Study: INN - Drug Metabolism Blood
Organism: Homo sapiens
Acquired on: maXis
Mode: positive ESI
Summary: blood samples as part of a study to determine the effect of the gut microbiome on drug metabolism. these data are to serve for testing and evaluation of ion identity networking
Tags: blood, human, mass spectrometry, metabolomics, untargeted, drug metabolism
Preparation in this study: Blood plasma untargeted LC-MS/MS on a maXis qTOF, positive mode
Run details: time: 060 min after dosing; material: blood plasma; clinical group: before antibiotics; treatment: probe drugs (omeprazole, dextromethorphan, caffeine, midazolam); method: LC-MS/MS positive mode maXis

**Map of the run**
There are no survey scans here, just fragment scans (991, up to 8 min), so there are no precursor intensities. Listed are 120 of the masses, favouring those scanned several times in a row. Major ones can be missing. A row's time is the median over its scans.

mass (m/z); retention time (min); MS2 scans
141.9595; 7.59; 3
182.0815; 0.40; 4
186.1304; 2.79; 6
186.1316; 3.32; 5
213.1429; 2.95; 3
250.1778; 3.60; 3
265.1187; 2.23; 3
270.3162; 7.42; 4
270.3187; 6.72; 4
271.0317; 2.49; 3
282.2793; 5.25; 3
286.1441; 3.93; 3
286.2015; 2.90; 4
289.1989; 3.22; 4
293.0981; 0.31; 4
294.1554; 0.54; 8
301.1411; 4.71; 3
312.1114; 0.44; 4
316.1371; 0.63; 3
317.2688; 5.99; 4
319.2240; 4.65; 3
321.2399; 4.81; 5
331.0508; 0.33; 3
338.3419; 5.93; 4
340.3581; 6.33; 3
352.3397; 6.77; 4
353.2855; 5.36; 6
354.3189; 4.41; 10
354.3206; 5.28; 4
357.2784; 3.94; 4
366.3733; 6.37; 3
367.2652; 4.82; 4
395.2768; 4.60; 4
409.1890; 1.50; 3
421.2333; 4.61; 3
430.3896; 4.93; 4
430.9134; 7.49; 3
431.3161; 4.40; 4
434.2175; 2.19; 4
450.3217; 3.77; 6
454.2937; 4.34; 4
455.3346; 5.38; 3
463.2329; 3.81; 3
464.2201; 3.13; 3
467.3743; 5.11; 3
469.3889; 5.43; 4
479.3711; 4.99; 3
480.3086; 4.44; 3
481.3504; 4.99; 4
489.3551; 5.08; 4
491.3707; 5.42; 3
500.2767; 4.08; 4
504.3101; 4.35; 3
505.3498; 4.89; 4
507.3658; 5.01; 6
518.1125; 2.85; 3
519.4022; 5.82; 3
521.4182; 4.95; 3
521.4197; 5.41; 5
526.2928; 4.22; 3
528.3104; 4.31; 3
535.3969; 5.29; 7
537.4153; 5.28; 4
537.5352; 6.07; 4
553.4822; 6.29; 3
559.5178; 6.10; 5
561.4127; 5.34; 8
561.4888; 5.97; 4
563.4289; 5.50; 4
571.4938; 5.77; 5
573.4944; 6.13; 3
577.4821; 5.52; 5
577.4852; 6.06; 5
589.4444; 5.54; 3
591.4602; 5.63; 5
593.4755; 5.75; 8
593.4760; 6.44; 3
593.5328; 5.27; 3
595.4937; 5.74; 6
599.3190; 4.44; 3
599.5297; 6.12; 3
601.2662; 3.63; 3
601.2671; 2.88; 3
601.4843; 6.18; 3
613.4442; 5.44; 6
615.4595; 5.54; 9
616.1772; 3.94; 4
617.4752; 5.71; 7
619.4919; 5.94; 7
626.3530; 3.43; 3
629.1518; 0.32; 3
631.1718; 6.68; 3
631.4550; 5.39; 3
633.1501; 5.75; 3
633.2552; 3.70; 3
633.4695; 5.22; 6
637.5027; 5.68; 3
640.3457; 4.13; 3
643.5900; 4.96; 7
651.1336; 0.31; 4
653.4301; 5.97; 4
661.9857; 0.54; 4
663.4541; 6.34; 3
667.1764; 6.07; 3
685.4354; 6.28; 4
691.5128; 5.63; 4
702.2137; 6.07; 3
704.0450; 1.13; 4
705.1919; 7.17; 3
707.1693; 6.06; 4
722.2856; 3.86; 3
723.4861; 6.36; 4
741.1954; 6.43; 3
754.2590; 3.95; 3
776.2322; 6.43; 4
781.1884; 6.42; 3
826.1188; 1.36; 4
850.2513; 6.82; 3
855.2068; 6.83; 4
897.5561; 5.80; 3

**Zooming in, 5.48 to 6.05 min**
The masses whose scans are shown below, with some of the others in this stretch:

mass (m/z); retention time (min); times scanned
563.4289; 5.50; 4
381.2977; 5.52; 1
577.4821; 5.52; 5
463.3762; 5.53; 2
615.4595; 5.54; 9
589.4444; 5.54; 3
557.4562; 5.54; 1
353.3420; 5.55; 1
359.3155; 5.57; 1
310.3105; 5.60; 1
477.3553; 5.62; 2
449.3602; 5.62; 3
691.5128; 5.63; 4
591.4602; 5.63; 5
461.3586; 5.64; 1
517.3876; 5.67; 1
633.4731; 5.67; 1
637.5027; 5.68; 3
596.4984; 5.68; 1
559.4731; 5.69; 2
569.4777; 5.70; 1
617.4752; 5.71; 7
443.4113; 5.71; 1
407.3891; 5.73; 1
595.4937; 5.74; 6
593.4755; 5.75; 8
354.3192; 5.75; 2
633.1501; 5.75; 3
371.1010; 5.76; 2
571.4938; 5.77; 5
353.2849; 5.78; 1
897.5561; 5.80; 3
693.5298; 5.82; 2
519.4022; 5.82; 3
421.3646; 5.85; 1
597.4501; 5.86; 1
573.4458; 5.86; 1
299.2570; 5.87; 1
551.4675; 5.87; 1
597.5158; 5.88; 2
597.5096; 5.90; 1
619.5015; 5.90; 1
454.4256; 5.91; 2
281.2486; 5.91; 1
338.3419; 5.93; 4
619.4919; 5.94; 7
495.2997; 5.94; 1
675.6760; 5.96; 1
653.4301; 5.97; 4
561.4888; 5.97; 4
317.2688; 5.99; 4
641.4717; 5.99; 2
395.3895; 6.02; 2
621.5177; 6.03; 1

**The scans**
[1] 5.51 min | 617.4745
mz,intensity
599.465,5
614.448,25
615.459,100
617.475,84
Ion C36H66NaO6+, likely [M+Na]+ of C36H66O6; structure open.

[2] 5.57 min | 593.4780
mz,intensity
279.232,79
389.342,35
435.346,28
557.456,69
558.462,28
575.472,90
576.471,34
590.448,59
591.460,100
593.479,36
Ion formula probably C36H65O6+. A better scan would help confirm this.
Annotated peaks: 593.479 C36H65O6+ precursor; 575.472 C36H63O5+ (H2O lost); 557.456 C36H61O4+ (2 H2O lost); 435.346 C27H47O4+ (C9H18O2 lost); 389.342 C26H45O2+; 279.232 C18H31O2+

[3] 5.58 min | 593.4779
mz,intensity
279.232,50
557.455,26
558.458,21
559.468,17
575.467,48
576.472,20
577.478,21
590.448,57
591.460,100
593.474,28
Ion formula C36H65O6+; adduct and structure open.
Annotated peaks: 593.474 C36H65O6+ precursor; 575.467 C36H63O5+ (H2O lost); 557.455 C36H61O4+ (2 H2O lost); 279.232 C18H31O2+

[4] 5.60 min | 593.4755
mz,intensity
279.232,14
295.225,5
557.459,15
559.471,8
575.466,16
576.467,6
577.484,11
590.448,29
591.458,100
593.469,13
Ion formula probably C36H65O6+.

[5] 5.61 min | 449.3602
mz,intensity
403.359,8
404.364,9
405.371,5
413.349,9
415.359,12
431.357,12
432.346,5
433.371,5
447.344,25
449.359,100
Ion formula probably C28H49O4+. This spectrum alone may not be enough to confirm it.

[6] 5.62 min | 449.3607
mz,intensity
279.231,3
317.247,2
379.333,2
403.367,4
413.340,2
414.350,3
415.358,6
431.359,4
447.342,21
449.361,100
Precursor loses 2 H2O to 413.340. Ranked ion formulas (unconfirmed): C28H49O4+, score 0.49.

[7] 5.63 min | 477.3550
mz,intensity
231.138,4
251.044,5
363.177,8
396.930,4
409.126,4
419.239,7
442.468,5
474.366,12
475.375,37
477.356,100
Not annotated.

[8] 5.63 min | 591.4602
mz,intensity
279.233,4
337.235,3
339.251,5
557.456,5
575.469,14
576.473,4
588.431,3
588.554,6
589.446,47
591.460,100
Ion formula probably C36H63O6+. This ion alone may not settle the call.

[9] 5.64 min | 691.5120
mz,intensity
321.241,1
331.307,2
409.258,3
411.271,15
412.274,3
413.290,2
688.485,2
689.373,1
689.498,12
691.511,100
Ranked ion formulas (unconfirmed): C36H71N2O10+, score 0.12.

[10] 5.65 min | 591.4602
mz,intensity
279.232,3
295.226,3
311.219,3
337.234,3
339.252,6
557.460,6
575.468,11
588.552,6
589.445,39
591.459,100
Ion formula probably C36H63O6+. This ion alone may not settle the call.

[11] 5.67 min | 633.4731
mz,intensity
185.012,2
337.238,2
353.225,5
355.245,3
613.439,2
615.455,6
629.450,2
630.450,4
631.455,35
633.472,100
Ion C36H66NaO7+, likely [M+Na]+ of C36H66O7; structure open.

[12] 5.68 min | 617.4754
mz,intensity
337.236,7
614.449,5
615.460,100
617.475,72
Ion C36H66NaO6+, likely [M+Na]+ of C36H66O6; structure open.

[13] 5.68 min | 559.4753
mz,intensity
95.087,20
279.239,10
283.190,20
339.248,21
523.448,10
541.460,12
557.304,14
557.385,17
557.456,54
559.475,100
Ion formula probably C36H63O4+. A better scan would help confirm this.

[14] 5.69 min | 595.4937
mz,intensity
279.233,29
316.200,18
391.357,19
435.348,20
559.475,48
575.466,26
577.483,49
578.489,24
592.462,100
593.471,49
Appears at about the same time as scan 1, and together they fit one molecule, C36H66O6, as [M+Na]+ there and [M+H]+ here. That would make the ion C36H67O6+.
Annotated peaks: 577.483 C36H65O5+ (H2O lost); 559.475 C36H63O4+ (2 H2O lost); 435.348 C27H47O4+ (C9H20O2 lost); 391.357 C26H47O2+; 279.233 C18H31O2+

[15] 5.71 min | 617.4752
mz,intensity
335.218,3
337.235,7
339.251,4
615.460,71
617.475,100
Ion C36H66NaO6+, likely [M+Na]+ of C36H66O6; structure open.

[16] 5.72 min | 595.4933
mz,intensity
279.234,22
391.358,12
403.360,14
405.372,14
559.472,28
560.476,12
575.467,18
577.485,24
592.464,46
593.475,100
This mass peaks at the same time as that of scan 1, and together they fit one molecule, C36H66O6, as [M+Na]+ there and [M+H]+ here. That would make the ion C36H67O6+.

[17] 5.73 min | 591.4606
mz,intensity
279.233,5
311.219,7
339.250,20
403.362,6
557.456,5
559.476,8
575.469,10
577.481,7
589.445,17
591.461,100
Ranked ion formulas (unconfirmed): C34H64NaO6+, score 0.11.

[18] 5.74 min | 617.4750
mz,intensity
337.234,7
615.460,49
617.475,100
Ion C36H66NaO6+, likely [M+Na]+ of C36H66O6; structure open.

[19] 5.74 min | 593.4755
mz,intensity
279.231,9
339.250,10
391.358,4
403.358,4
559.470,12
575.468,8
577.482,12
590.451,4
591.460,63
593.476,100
Ion formula C36H65O6+; adduct and structure open. A better scan would help confirm this.

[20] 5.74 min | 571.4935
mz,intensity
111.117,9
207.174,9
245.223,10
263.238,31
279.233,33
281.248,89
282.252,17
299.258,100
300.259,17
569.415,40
Ion C34H67O6+, likely [M+H]+ of C34H66O6; structure open.
Annotated peaks: 299.258 C18H35O3+; 281.248 C18H33O2+; 279.233 C18H31O2+; 263.238 C18H31O+; 207.174 C14H23O+; 111.117 C8H15+

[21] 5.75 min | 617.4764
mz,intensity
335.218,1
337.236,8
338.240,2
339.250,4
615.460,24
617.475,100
Ion C36H66NaO6+, likely [M+Na]+ of C36H66O6; structure open.

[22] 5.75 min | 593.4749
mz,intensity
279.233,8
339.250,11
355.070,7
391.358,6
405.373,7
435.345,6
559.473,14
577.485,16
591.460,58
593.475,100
Appears at about the same time as scan 20, and together they fit one molecule, C34H66O6, as [M+H]+ there and [M+Na]+ here. From this scan alone: Ion formula C36H65O6+; adduct and structure open. A better scan would help confirm this.

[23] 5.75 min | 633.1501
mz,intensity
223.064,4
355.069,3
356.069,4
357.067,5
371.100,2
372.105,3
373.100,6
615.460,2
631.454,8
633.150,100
Ion formula probably C27H30NaO16+. This ion alone may not settle the call.

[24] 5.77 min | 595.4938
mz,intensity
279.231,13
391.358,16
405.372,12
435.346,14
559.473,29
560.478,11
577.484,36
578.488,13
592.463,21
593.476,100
This mass peaks at the same time as that of scan 1, and together they fit one molecule, C36H66O6, as [M+Na]+ there and [M+H]+ here. So this ion is probably C36H67O6+.
Annotated peaks: 577.484 C36H65O5+ (H2O lost); 559.473 C36H63O4+ (2 H2O lost); 435.346 C27H47O4+ (C9H20O2 lost); 405.372 C27H49O2+ (C9H18O4 lost); 391.358 C26H47O2+; 279.231 C18H31O2+

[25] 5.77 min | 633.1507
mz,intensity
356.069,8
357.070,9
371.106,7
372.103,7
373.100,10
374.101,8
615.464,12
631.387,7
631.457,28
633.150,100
Ion formula probably C27H30NaO16+. This ion alone may not settle the call.

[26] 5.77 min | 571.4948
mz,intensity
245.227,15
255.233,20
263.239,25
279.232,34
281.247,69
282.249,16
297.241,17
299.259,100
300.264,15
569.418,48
Ion C34H67O6+, likely [M+H]+ of C34H66O6; structure open.
Annotated peaks: 299.259 C18H35O3+; 297.241 C18H33O3+; 281.247 C18H33O2+; 279.232 C18H31O2+; 263.239 C18H31O+; 255.233 C16H31O2+; 245.227 C18H29+

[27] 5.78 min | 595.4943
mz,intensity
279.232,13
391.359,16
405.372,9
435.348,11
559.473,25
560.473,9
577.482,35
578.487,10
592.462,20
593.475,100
This mass peaks at the same time as that of scan 1, and the two masses fit one molecule, C36H66O6, as [M+Na]+ there and [M+H]+ here. That would make the ion C36H67O6+.

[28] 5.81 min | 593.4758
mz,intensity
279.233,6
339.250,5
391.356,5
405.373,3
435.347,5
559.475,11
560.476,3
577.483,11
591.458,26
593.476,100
Comes out with scan 20, and the two masses fit one molecule, C34H66O6, as [M+H]+ there and [M+Na]+ here. Without that clue: Ion formula C36H65O6+; adduct and structure open. A better scan would help confirm this.

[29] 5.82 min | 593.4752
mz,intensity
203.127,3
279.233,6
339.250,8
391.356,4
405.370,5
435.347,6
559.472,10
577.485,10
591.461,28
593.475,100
Elutes with scan 20, and the two masses fit one molecule, C34H66O6, as [M+H]+ there and [M+Na]+ here. Without that clue: Ion formula probably C36H65O6+. A better scan would help confirm this.

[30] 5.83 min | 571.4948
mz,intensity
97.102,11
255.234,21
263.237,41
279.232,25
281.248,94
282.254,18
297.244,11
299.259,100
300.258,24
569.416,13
Ion C34H67O6+, likely [M+H]+ of C34H66O6; structure open.
Annotated peaks: 299.259 C18H35O3+; 297.244 C18H33O3+; 281.248 C18H33O2+; 279.232 C18H31O2+; 263.237 C18H31O+; 255.234 C16H31O2+; 97.102 C7H13+

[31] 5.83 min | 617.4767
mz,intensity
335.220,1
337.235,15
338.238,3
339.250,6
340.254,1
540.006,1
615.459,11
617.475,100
Ion C36H66NaO6+, likely [M+Na]+ of C36H66O6; structure open.

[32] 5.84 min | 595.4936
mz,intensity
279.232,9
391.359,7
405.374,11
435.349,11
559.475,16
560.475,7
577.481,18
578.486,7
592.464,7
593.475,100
This mass peaks at the same time as that of scan 1, and the two masses fit one molecule, C36H66O6, as [M+Na]+ there and [M+H]+ here. So this ion is probably C36H67O6+.

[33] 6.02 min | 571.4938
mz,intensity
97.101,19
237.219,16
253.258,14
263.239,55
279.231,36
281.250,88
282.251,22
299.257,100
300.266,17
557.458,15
Ion formula probably C34H67O6+.
Annotated peaks: 299.257 C18H35O3+; 281.250 C18H33O2+; 279.231 C18H31O2+; 263.239 C18H31O+; 237.219 C16H29O+; 97.101 C7H13+

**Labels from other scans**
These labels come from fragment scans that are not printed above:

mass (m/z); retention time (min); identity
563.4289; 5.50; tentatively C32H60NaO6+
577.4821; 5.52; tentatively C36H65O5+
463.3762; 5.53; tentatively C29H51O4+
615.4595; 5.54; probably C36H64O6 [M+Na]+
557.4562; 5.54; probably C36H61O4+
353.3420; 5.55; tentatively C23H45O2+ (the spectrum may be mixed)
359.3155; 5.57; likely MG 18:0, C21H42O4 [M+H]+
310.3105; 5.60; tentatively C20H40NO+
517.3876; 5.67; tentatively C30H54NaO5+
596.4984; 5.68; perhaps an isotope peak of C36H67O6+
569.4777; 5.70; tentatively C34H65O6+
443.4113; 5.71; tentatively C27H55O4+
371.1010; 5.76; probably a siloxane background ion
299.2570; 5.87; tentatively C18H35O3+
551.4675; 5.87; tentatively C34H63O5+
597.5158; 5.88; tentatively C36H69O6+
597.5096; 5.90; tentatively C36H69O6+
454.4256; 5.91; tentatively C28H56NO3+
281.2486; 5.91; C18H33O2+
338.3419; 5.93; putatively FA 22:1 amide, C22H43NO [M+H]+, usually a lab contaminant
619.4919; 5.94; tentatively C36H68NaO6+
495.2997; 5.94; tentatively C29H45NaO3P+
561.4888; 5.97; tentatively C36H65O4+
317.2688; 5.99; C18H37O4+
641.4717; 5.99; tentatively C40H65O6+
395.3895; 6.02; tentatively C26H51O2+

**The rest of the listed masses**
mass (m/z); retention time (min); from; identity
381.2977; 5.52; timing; probably [M+Na]+ of the molecule that gives 359.3155 (likely MG 18:0)
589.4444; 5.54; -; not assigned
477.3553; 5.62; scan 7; not assigned
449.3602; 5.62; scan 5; tentatively C28H49O4+
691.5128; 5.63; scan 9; not assigned
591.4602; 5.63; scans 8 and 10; tentatively C36H63O6+
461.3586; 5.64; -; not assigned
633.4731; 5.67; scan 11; probably C36H66O7 [M+Na]+
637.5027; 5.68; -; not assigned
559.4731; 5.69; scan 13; tentatively C36H63O4+
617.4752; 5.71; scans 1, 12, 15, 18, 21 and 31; probably C36H66O6 [M+Na]+
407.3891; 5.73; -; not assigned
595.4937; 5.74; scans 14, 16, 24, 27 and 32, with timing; probably [M+H]+ of the molecule that gives 617.4752 (C36H66O6)
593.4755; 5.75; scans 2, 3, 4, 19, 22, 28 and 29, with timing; tentatively C36H65O6+, though it may just be [M+Na]+ of the molecule that gives 571.4938 (C34H66O6)
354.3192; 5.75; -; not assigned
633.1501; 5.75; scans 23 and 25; tentatively C27H30NaO16+
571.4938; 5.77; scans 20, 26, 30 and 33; probably C34H66O6 [M+H]+
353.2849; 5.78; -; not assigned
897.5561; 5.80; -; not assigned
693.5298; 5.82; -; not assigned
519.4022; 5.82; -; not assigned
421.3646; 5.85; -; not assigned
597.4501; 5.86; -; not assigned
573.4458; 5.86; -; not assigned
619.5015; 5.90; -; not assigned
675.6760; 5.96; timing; probably [2M+H]+ of the molecule that gives 338.3419 (putatively FA 22:1 amide), usually a lab contaminant
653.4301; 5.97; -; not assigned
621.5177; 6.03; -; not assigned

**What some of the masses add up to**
- At 5.57 min, 2 masses probably come from one molecule, likely MG 18:0 (C21H42O4): 359.3155 [M+H]+ and 381.2977 [M+Na]+.
- At 5.71 min, 2 masses probably come from one molecule, C36H66O6: 617.4752 [M+Na]+ and 595.4937 [M+H]+.
- At 5.93 min, 2 masses probably come from one molecule, putatively FA 22:1 amide (C22H43NO), usually a lab contaminant: 338.3419 [M+H]+ and 675.6760 [2M+H]+.